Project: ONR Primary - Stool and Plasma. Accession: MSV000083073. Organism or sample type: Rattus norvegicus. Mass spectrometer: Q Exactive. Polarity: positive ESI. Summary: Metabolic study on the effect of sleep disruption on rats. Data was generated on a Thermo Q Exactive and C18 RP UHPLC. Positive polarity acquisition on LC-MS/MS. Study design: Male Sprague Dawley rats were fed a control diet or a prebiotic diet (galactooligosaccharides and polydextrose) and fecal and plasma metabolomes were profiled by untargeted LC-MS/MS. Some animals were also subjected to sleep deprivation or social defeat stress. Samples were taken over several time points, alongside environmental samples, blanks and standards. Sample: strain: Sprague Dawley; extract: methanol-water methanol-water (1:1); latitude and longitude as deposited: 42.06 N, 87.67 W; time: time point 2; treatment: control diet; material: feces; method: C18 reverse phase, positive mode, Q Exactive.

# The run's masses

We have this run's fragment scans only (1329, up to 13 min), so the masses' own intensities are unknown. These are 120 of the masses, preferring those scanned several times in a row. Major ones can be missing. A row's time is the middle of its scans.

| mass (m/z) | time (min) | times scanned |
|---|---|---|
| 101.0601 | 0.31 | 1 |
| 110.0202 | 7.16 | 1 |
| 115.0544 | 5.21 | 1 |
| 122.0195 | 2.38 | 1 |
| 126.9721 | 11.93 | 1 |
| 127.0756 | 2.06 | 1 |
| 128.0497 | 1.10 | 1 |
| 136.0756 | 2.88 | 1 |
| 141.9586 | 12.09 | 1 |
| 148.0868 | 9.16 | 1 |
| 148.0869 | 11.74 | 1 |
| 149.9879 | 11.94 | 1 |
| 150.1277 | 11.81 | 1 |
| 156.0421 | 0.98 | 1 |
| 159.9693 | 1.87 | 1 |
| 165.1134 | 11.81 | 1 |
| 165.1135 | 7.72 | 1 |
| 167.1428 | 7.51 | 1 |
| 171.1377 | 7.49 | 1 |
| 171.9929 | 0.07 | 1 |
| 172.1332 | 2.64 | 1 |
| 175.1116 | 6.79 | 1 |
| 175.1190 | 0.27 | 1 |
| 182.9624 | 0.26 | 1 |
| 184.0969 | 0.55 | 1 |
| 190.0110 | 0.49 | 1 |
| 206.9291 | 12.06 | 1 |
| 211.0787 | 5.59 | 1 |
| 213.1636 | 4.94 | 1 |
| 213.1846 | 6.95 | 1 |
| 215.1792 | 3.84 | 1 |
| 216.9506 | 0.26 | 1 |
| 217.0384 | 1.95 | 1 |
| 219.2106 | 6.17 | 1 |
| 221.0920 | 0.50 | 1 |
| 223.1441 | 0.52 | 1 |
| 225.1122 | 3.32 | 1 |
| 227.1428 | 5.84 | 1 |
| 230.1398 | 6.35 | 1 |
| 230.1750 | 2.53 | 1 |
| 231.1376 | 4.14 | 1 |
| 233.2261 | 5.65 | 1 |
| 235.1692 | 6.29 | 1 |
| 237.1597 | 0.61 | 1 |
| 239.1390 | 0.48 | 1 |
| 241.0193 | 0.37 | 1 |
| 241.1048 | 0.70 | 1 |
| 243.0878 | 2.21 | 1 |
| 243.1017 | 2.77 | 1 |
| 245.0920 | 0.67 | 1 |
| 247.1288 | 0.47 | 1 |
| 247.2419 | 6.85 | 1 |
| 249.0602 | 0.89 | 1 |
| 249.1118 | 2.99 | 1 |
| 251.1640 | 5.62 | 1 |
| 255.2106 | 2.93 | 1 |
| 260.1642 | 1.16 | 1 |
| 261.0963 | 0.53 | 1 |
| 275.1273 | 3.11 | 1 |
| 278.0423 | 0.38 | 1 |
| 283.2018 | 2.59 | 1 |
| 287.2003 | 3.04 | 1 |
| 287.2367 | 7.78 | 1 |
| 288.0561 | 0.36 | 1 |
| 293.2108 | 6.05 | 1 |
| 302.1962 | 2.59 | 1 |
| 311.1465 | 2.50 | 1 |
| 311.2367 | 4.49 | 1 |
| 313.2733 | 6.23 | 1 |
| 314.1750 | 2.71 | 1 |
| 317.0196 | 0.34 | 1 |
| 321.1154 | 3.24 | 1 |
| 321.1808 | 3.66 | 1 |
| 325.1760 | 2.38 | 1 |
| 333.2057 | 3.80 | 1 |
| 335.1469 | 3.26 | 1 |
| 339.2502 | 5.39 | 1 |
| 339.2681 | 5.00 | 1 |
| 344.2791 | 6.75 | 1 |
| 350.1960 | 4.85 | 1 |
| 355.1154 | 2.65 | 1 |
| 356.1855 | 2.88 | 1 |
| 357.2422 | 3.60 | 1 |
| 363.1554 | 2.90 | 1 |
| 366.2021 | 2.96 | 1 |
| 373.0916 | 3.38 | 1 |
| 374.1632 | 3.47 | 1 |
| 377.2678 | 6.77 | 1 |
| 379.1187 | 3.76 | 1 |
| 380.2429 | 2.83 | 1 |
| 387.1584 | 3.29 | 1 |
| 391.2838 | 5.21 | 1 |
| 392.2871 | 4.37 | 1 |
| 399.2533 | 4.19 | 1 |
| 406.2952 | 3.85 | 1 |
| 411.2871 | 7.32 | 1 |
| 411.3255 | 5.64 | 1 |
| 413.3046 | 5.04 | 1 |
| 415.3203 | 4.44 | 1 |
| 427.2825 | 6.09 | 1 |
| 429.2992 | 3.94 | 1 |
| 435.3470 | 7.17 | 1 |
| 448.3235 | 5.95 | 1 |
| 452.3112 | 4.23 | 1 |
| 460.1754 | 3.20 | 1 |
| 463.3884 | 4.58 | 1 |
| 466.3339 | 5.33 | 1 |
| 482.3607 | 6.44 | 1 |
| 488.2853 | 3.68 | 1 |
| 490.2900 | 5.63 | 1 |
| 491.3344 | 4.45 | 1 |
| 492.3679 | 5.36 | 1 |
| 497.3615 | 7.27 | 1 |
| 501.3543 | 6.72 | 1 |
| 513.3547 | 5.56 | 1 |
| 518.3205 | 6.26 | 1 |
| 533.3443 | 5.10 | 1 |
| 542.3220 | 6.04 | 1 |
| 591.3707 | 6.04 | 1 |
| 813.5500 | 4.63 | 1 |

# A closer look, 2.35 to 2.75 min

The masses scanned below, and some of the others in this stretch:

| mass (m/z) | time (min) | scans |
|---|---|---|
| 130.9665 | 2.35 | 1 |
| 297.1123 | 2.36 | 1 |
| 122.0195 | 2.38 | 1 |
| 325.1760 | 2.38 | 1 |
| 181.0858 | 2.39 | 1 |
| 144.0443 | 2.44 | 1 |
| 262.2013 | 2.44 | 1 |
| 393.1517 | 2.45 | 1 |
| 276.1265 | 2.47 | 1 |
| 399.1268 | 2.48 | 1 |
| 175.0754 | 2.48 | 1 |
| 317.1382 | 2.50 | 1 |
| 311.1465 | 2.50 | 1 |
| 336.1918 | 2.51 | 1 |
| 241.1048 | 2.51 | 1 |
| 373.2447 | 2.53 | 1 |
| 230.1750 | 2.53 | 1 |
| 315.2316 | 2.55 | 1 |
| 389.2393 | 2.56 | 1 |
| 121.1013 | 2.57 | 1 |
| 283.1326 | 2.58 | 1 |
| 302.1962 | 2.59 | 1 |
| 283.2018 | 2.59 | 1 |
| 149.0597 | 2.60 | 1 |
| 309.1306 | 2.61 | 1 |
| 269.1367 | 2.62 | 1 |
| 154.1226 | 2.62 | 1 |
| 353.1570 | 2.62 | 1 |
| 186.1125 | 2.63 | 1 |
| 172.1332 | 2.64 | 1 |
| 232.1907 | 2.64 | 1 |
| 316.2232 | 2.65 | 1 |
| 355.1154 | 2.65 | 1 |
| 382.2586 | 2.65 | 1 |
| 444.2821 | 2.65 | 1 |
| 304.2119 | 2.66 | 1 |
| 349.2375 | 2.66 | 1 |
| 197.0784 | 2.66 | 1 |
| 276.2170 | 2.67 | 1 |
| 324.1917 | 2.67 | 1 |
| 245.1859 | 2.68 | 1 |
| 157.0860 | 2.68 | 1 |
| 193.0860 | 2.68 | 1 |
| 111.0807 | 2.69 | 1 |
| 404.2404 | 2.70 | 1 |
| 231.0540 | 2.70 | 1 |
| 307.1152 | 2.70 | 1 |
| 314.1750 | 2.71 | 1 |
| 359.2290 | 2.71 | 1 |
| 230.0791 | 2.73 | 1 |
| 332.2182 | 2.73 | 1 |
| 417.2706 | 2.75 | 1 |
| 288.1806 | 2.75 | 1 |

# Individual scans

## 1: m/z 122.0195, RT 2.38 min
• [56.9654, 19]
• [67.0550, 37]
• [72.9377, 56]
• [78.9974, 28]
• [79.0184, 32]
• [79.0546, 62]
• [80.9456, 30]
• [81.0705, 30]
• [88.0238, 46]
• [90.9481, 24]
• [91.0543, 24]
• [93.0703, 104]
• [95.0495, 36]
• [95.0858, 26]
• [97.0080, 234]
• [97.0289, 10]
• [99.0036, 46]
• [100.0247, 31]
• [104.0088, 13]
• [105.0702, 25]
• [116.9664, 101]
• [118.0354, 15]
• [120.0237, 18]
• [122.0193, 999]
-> Not annotated.

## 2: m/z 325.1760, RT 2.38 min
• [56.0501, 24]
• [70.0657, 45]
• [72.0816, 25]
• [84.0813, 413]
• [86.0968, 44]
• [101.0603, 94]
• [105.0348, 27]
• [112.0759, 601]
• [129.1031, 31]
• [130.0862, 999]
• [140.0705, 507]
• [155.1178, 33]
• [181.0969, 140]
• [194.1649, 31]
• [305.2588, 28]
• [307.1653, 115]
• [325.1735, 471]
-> Best ion formula, uncertain: C16H25N2O5+.
Peak formulas, by exact mass: 70.0657 = C4H8N+; 84.0813 = C5H10N+; 86.0968 = C5H12N+; 101.0603 = C5H9O2+; 112.0759 = C6H10NO+; 130.0862 = C6H12NO2+; 140.0705 = C7H10NO2+; 181.0969 = C9H13N2O2+; 307.1653 = C16H23N2O4+; 325.1735 = C16H25N2O5+ (precursor)

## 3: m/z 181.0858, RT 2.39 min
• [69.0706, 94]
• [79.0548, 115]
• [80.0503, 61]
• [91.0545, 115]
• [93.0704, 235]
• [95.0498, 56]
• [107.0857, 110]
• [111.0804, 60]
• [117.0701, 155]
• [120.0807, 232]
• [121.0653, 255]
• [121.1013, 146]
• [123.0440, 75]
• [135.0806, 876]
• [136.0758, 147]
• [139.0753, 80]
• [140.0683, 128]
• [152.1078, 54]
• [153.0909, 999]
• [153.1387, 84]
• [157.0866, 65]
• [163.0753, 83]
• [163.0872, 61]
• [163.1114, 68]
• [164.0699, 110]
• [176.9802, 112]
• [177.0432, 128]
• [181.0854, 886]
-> Level 4: C10H12O3 | [M+H]+.
Peak formulas, by exact mass: 69.0706 = C5H9+; 79.0548 = C6H7+; 91.0545 = C7H7+; 93.0704 = C7H9+; 95.0498 = C6H7O+; 107.0857 = C8H11+; 111.0804 = C7H11O+; 117.0701 = C9H9+; 121.0653 = C8H9O+; 123.0440 = C7H7O2+; 135.0806 = C9H11O+; 139.0753 = C8H11O2+; 153.0909 = C9H13O2+; 163.0753 = C10H11O2+; 181.0854 = C10H13O3+ (precursor)

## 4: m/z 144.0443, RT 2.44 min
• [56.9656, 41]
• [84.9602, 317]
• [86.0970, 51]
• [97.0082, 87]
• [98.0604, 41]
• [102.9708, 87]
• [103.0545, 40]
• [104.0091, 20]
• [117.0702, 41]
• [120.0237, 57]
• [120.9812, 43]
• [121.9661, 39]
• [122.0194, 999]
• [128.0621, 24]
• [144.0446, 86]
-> Best ion formula, uncertain: C9H6NO+. This ion alone may not settle the call. Some main peaks are unassigned, so the spectrum may be mixed.

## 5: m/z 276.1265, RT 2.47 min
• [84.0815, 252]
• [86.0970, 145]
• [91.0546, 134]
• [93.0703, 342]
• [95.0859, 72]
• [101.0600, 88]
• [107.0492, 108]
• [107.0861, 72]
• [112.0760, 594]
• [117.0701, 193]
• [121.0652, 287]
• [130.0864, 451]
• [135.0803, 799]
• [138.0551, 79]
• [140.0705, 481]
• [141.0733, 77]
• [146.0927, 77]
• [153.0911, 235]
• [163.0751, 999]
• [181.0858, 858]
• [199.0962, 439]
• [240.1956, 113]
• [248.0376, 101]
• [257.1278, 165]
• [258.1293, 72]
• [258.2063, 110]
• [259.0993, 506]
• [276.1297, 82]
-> Composition C12H22NO4S+; not identified further.
Peak formulas, by exact mass: 91.0546 = C7H7+; 93.0703 = C7H9+; 95.0859 = C7H11+; 101.0600 = C5H9O2+; 107.0492 = C7H7O+; 107.0861 = C8H11+; 117.0701 = C9H9+; 121.0652 = C8H9O+; 135.0803 = C9H11O+; 153.0911 = C9H13O2+; 163.0751 = C10H11O2+; 181.0858 = C10H13O3+; 199.0962 = C10H15O4+; 259.0993 = C12H19O4S+; 276.1297 = C12H22NO4S+ (precursor)

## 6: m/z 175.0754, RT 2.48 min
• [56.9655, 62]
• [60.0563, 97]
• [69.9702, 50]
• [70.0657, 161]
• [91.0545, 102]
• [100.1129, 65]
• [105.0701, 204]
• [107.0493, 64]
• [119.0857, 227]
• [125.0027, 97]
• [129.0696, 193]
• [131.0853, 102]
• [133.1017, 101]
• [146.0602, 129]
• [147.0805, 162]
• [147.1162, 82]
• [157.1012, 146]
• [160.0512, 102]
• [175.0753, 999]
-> Precursor loses CO to 147.0805, CO2 to 131.0853, CH2O2 to 129.0696. Fragments with one fitting formula: 131.0853 C10H11+, 129.0696 C10H9+, 119.0857 C9H11+, 107.0493 C7H7O+, 105.0701 C8H9+, 91.0545 C7H7+, 70.0657 C4H8N+. Commonly read as 91.0545 (benzyl or tropylium), 70.0657 (proline immonium), though other structures fit.

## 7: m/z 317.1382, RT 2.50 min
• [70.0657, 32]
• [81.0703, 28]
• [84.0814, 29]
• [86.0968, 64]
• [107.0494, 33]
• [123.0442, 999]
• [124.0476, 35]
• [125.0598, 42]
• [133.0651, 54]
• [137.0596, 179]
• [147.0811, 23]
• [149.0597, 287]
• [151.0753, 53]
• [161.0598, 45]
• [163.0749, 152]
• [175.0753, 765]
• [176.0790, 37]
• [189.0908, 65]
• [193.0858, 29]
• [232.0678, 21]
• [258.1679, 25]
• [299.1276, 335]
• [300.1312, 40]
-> Composition C18H21O5+; not identified further.
Peak formulas, by exact mass: 123.0442 = C7H7O2+; 125.0598 = C7H9O2+; 133.0651 = C9H9O+; 137.0596 = C8H9O2+; 149.0597 = C9H9O2+; 151.0753 = C9H11O2+; 161.0598 = C10H9O2+; 163.0749 = C10H11O2+; 175.0753 = C11H11O2+; 189.0908 = C12H13O2+; 299.1276 = C18H19O4+

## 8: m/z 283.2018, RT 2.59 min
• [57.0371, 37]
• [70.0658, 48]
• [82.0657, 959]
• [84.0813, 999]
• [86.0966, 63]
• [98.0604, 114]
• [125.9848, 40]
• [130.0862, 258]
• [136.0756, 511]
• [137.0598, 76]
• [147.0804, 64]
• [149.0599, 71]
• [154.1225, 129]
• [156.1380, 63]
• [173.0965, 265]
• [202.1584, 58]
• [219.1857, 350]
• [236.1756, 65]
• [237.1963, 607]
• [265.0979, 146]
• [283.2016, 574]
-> Composition C15H27N2O3+; not identified further. Class: Carboxylic acids and derivatives.
Peak formulas, by exact mass: 70.0658 = C4H8N+; 82.0657 = C5H8N+; 84.0813 = C5H10N+; 86.0966 = C5H12N+; 98.0604 = C5H8NO+; 130.0862 = C6H12NO2+; 136.0756 = C8H10NO+; 137.0598 = C8H9O2+; 147.0804 = C10H11O+; 149.0599 = C9H9O2+; 154.1225 = C9H16NO+; 156.1380 = C9H18NO+; 173.0965 = C12H13O+; 202.1584 = C14H20N+; 219.1857 = C14H23N2+; 237.1963 = C14H25N2O+; 283.2016 = C15H27N2O3+ (precursor)

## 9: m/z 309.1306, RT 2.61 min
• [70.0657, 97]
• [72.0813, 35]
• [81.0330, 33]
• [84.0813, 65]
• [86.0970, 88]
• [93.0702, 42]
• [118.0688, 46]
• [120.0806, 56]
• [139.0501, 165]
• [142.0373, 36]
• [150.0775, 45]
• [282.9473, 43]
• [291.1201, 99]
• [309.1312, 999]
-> Formula C12H16N6O4 ([M+H]+), rings plus double bonds: 8. No structure assigned.
Peak formulas, by exact mass: 70.0657 = C4H8N+; 72.0813 = C4H10N+; 81.0330 = C5H5O+; 84.0813 = C5H10N+; 86.0970 = C5H12N+; 93.0702 = C7H9+; 120.0806 = C8H10N+; 139.0501 = C6H7N2O2+; 142.0373 = C5H6N2O3+•; 150.0775 = C6H8N5+; 291.1201 = C12H15N6O3+; 309.1312 = C12H17N6O4+ (precursor)

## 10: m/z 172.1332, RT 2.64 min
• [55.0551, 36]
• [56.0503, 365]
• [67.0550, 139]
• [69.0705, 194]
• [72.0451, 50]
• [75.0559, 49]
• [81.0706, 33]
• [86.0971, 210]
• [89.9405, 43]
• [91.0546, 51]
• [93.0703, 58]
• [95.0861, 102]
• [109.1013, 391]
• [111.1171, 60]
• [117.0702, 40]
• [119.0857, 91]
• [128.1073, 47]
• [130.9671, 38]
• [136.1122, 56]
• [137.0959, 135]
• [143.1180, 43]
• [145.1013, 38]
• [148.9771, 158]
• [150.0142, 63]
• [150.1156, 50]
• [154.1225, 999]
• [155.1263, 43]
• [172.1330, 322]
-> Likely formula C9H17NO2 ([M+H]+, ion C9H18NO2+).
Peak formulas, by exact mass: 56.0503 = C3H6N+; 67.0550 = C5H7+; 69.0705 = C5H9+; 72.0451 = C3H6NO+; 86.0971 = C5H12N+; 91.0546 = C7H7+; 93.0703 = C7H9+; 95.0861 = C7H11+; 109.1013 = C8H13+; 111.1171 = C8H15+; 119.0857 = C9H11+; 128.1073 = C7H14NO+; 136.1122 = C9H14N+; 137.0959 = C9H13O+; 154.1225 = C9H16NO+; 172.1330 = C9H18NO2+ (precursor)

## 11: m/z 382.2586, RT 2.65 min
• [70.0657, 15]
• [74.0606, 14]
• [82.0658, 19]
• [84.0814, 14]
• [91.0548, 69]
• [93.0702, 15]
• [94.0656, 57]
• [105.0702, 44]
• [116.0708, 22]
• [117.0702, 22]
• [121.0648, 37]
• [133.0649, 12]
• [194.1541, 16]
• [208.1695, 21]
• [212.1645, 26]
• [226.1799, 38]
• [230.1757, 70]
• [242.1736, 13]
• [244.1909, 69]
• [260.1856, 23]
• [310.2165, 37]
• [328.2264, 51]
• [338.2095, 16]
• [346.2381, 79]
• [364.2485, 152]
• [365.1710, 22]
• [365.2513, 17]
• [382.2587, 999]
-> Likely formula C21H35NO5 ([M+H]+, ion C21H36NO5+).
Peak formulas, by exact mass: 70.0657 = C4H8N+; 74.0606 = C3H8NO+; 82.0658 = C5H8N+; 84.0814 = C5H10N+; 91.0548 = C7H7+; 93.0702 = C7H9+; 94.0656 = C6H8N+; 105.0702 = C8H9+; 116.0708 = C5H10NO2+; 117.0702 = C9H9+; 121.0648 = C8H9O+; 133.0649 = C9H9O+; 194.1541 = C12H20NO+; 208.1695 = C13H22NO+; 212.1645 = C12H22NO2+; 226.1799 = C13H24NO2+; 230.1757 = C12H24NO3+; 244.1909 = C13H26NO3+; 260.1856 = C13H26NO4+; 310.2165 = C21H28NO+; 328.2264 = C21H30NO2+; 338.2095 = C19H30O5+•; 346.2381 = C21H32NO3+; 364.2485 = C21H34NO4+; 382.2587 = C21H36NO5+ (precursor)

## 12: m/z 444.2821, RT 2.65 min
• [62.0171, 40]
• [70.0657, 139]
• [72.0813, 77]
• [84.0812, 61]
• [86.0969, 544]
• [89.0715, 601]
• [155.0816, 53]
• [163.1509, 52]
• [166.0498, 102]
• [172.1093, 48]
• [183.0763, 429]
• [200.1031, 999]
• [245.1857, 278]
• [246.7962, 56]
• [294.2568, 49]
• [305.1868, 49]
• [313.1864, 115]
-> Likely formula C20H37N5O6 ([M+H]+, ion C20H38N5O6+).
Chance of each structure for C20H37N5O6 [M+H]+: CC(C)CC(NC(=O)C(CC(C)C)NC(=O)C(CCC(N)=O)NC(=O)C(C)N)C(=O)O (in silico), p=0.07; CCC(C)C(NC(=O)C(CC(C)C)NC(=O)C(CCC(N)=O)NC(=O)C(C)N)C(=O)O (in silico), p=0.03; something else, p=0.90
Peak formulas, by exact mass: 70.0657 = C4H8N+; 72.0813 = C4H10N+; 84.0812 = C5H10N+; 86.0969 = C5H12N+; 89.0715 = C3H9N2O+; 155.0816 = C7H11N2O2+; 166.0498 = C8H8NO3+; 183.0763 = C8H11N2O3+; 200.1031 = C8H14N3O3+; 245.1857 = C12H25N2O3+; 305.1868 = C17H25N2O3+; 313.1864 = C14H25N4O4+

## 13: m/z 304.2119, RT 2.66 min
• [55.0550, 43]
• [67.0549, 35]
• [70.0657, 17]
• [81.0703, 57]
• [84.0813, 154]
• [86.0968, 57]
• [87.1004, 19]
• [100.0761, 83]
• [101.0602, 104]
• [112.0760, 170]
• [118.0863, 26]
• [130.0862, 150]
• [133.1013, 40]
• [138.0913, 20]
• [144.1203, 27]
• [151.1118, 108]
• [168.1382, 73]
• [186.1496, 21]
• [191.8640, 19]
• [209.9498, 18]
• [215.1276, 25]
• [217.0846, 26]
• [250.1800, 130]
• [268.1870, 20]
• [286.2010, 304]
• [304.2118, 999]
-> Likely formula C15H29NO5 ([M+H]+, ion C15H30NO5+).
Peak formulas, by exact mass: 55.0550 = C4H7+; 67.0549 = C5H7+; 70.0657 = C4H8N+; 81.0703 = C6H9+; 84.0813 = C5H10N+; 86.0968 = C5H12N+; 100.0761 = C5H10NO+; 101.0602 = C5H9O2+; 112.0760 = C6H10NO+; 118.0863 = C5H12NO2+; 130.0862 = C6H12NO2+; 133.1013 = C10H13+; 138.0913 = C8H12NO+; 151.1118 = C10H15O+; 168.1382 = C10H18NO+; 186.1496 = C10H20NO2+; 215.1276 = C11H19O4+; 250.1800 = C15H24NO2+; 286.2010 = C15H28NO4+; 304.2118 = C15H30NO5+ (precursor)

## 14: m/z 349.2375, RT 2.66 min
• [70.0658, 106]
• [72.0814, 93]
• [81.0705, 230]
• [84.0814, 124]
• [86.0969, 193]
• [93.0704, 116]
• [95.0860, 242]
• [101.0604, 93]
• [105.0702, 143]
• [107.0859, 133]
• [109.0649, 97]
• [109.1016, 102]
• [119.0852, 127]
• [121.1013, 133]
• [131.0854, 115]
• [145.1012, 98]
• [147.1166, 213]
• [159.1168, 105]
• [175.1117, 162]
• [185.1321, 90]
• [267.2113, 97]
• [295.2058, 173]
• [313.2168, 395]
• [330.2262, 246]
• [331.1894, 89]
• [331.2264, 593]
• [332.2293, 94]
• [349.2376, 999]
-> Precursor loses H2O to 331.2264, 2 H2O to 313.2168, 3 H2O to 295.2058. Fragments with one fitting formula: 159.1168 C12H15+, 147.1166 C11H15+, 145.1012 C11H13+, 131.0854 C10H11+, 121.1013 C9H13+, 119.0852 C9H11+, 109.1016 C8H13+, 109.0649 C7H9O+, 107.0859 C8H11+, 105.0702 C8H9+, 101.0604 C5H9O2+, 95.0860 C7H11+, 93.0704 C7H9+, 86.0969 C5H12N+, 84.0814 C5H10N+, 81.0705 C6H9+, 72.0814 C4H10N+. Commonly read as 86.0969 (leucine or isoleucine immonium), 84.0814 (lysine or pipecolate immonium), though other structures fit.

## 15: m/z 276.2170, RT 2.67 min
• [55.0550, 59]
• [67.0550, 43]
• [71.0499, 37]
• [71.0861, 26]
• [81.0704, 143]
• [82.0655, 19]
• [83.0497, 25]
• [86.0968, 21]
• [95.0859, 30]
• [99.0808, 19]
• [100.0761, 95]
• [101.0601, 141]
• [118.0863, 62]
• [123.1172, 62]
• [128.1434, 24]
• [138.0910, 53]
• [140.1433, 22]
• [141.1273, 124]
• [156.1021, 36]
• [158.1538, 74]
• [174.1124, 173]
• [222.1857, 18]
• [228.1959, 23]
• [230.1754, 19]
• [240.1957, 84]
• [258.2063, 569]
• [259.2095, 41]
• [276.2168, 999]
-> Likely formula C14H29NO4 ([M+H]+, ion C14H30NO4+).
Peak formulas, by exact mass: 55.0550 = C4H7+; 67.0550 = C5H7+; 71.0499 = C4H7O+; 71.0861 = C5H11+; 81.0704 = C6H9+; 83.0497 = C5H7O+; 95.0859 = C7H11+; 100.0761 = C5H10NO+; 101.0601 = C5H9O2+; 118.0863 = C5H12NO2+; 123.1172 = C9H15+; 128.1434 = C8H18N+; 138.0910 = C8H12NO+; 141.1273 = C9H17O+; 158.1538 = C9H20NO+; 174.1124 = C8H16NO3+; 228.1959 = C13H26NO2+; 240.1957 = C14H26NO2+; 258.2063 = C14H28NO3+; 276.2168 = C14H30NO4+ (precursor)

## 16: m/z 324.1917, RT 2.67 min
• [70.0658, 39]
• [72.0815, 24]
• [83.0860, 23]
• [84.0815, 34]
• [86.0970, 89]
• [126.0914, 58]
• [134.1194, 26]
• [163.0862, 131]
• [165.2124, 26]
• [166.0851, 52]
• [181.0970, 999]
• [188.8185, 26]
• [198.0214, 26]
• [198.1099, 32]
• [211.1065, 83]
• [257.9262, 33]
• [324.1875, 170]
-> Best ion formula, uncertain: C16H26N3O4+. This ion alone may not settle the call.
Peak formulas, by exact mass: 86.0970 = C5H12N+; 126.0914 = C7H12NO+; 163.0862 = C9H11N2O+; 181.0970 = C9H13N2O2+

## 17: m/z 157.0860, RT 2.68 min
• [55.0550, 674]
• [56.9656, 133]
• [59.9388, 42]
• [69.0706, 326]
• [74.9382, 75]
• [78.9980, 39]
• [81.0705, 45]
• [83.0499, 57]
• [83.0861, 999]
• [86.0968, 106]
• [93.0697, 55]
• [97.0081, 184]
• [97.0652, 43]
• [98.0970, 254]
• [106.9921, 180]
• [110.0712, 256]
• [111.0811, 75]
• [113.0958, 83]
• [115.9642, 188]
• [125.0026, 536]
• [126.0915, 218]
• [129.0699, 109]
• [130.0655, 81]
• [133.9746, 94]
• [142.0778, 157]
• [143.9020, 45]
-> Precursor loses C2H2O3 to 83.0861. Fragments with one fitting formula: 113.0958 C7H13O+, 111.0811 C7H11O+, 110.0712 C5H8N3+, 93.0697 C7H9+, 83.0861 C6H11+. Commonly read as 110.0712 (histidine immonium), though other structures fit.

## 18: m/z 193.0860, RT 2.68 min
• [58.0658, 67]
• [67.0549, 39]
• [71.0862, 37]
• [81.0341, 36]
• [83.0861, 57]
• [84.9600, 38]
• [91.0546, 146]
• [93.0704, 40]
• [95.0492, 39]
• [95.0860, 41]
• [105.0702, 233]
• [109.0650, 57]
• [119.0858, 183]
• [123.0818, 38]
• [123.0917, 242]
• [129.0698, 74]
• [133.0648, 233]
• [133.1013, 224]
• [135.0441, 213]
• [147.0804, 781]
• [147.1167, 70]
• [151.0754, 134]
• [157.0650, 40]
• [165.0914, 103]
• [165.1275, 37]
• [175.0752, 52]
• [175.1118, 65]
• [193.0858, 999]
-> Composition C11H13O3+; not identified further.
Peak formulas, by exact mass: 67.0549 = C5H7+; 81.0341 = C5H5O+; 91.0546 = C7H7+; 93.0704 = C7H9+; 95.0492 = C6H7O+; 95.0860 = C7H11+; 105.0702 = C8H9+; 109.0650 = C7H9O+; 119.0858 = C9H11+; 129.0698 = C10H9+; 133.0648 = C9H9O+; 135.0441 = C8H7O2+; 147.0804 = C10H11O+; 151.0754 = C9H11O2+; 157.0650 = C11H9O+; 165.0914 = C10H13O2+; 175.0752 = C11H11O2+; 193.0858 = C11H13O3+ (precursor)

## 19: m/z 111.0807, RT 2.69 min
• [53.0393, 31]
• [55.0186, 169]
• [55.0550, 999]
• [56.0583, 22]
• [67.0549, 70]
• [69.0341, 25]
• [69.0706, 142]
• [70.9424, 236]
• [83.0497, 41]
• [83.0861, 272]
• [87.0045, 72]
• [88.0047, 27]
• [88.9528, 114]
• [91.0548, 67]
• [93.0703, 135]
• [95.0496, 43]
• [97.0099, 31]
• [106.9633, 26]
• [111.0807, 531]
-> Composition C7H11O+; not identified further.
Peak formulas, by exact mass: 55.0186 = C3H3O+; 55.0550 = C4H7+; 67.0549 = C5H7+; 69.0706 = C5H9+; 83.0497 = C5H7O+; 83.0861 = C6H11+; 93.0703 = C7H9+; 95.0496 = C6H7O+; 111.0807 = C7H11O+ (precursor)

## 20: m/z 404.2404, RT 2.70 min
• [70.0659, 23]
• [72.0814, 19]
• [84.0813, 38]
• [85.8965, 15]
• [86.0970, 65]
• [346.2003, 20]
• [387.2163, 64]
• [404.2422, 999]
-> Comes out with scan 11, and together they fit one molecule, C21H35NO5, as [M+H]+ there and [M+Na]+ here. The ion is then C21H35NNaO5+.
Peak formulas, by exact mass: 70.0659 = C4H8N+; 72.0814 = C4H10N+; 84.0813 = C5H10N+; 86.0970 = C5H12N+; 346.2003 = C18H29NNaO4+; 404.2422 = C21H35NNaO5+ (precursor)

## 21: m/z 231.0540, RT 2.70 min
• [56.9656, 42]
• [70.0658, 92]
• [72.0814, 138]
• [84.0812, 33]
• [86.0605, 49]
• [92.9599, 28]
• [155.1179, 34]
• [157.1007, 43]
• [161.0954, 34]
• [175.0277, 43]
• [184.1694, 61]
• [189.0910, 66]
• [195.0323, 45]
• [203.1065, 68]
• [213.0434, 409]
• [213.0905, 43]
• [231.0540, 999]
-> Reads as metal adduct ion. This scan alone may not settle the call.

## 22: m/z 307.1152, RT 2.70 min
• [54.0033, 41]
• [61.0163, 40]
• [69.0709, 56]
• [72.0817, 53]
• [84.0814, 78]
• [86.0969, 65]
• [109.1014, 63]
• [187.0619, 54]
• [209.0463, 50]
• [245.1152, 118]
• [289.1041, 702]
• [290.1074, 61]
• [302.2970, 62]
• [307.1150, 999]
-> Precursor loses H2O to 289.1041. Fragments with one fitting formula: 109.1014 C8H13+, 86.0969 C5H12N+, 84.0814 C5H10N+.

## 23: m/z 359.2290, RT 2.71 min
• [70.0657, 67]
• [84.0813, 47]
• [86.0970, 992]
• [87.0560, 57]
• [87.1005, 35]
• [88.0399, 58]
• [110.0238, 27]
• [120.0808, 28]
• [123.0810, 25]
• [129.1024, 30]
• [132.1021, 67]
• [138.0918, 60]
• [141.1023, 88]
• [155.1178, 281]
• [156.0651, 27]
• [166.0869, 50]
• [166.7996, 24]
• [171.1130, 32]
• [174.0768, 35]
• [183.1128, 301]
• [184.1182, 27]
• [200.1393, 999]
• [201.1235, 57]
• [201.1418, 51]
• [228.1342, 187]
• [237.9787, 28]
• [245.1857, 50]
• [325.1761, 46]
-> [M+H]+ of C16H30N4O5; a weak lead is Asn-Leu-Ile, CCC(C)C(NC(=O)C(CC(C)C)NC(=O)C(N)CC(N)=O)C(=O)O or something close to it. Class: Polypeptides.
Peak formulas, by exact mass: 70.0657 = C4H8N+; 84.0813 = C5H10N+; 86.0970 = C5H12N+; 87.0560 = C3H7N2O+; 88.0399 = C3H6NO2+; 132.1021 = C6H14NO2+; 138.0918 = C8H12NO+; 141.1023 = C7H13N2O+; 155.1178 = C8H15N2O+; 166.0869 = C9H12NO2+; 183.1128 = C9H15N2O2+; 200.1393 = C9H18N3O2+; 201.1235 = C9H17N2O3+; 228.1342 = C10H18N3O3+; 245.1857 = C12H25N2O3+

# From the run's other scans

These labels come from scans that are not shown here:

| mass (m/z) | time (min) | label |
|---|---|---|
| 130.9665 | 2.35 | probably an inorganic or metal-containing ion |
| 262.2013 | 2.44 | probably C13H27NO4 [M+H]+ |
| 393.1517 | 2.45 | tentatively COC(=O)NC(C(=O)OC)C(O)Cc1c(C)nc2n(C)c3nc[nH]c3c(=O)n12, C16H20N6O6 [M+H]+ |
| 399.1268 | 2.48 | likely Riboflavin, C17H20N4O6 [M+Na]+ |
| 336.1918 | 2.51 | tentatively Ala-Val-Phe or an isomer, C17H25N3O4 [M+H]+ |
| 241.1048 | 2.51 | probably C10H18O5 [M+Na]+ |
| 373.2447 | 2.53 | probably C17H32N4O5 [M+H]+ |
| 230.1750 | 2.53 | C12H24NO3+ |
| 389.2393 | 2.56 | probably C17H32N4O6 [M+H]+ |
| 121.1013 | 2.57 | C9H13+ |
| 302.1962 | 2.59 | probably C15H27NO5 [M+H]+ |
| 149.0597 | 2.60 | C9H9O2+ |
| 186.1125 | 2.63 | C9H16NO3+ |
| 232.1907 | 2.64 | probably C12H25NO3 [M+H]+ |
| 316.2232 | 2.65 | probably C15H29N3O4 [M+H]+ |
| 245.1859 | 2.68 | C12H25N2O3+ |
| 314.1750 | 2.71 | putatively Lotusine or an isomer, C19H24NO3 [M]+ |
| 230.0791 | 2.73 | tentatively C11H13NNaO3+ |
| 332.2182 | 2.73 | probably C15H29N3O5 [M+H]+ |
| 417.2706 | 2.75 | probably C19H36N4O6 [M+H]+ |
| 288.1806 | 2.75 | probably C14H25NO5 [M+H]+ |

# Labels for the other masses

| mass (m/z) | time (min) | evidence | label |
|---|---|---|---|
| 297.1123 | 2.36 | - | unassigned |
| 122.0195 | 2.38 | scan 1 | unassigned |
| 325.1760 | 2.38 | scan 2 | tentatively C16H25N2O5+ |
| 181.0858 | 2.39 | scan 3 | probably C10H12O3 [M+H]+ |
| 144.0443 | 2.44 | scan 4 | tentatively C9H6NO+ (the spectrum may be mixed) |
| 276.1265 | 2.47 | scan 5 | C12H22NO4S+ |
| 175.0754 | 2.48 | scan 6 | unassigned |
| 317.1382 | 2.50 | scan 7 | C18H21O5+ |
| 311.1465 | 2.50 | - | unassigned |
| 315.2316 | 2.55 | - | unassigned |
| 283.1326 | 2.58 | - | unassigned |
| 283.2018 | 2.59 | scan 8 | C15H27N2O3+ |
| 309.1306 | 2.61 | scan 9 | probably C12H16N6O4 [M+H]+ |
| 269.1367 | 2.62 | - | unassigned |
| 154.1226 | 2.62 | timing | probably [M+H-H2O]+ of the molecule that gives 172.1332 (C9H17NO2) |
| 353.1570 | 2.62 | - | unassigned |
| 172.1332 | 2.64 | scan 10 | probably C9H17NO2 [M+H]+ |
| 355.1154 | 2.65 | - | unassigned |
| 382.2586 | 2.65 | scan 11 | probably C21H35NO5 [M+H]+ |
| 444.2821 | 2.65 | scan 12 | probably C20H37N5O6 [M+H]+ |
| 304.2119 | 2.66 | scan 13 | probably C15H29NO5 [M+H]+ |
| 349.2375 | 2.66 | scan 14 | unassigned |
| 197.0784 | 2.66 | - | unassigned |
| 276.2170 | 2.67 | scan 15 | probably C14H29NO4 [M+H]+ |
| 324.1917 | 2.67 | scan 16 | tentatively C16H26N3O4+ |
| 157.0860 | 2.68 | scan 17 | unassigned |
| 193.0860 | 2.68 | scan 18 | C11H13O3+ |
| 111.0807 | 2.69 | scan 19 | C7H11O+ |
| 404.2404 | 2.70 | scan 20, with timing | probably [M+Na]+ of the molecule that gives 382.2586 (C21H35NO5) |
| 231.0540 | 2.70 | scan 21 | probably a metal adduct ion |
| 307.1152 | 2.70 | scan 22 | unassigned |
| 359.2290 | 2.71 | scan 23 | tentatively Asn-Leu-Ile or an isomer, C16H30N4O5 [M+H]+ |

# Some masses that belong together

- At 2.64 min, 2 masses probably come from one molecule, C9H17NO2: 172.1332 [M+H]+ and 154.1226 [M+H-H2O]+.
- At 2.65 min, 2 masses probably come from one molecule, C21H35NO5: 382.2586 [M+H]+ and 404.2404 [M+Na]+.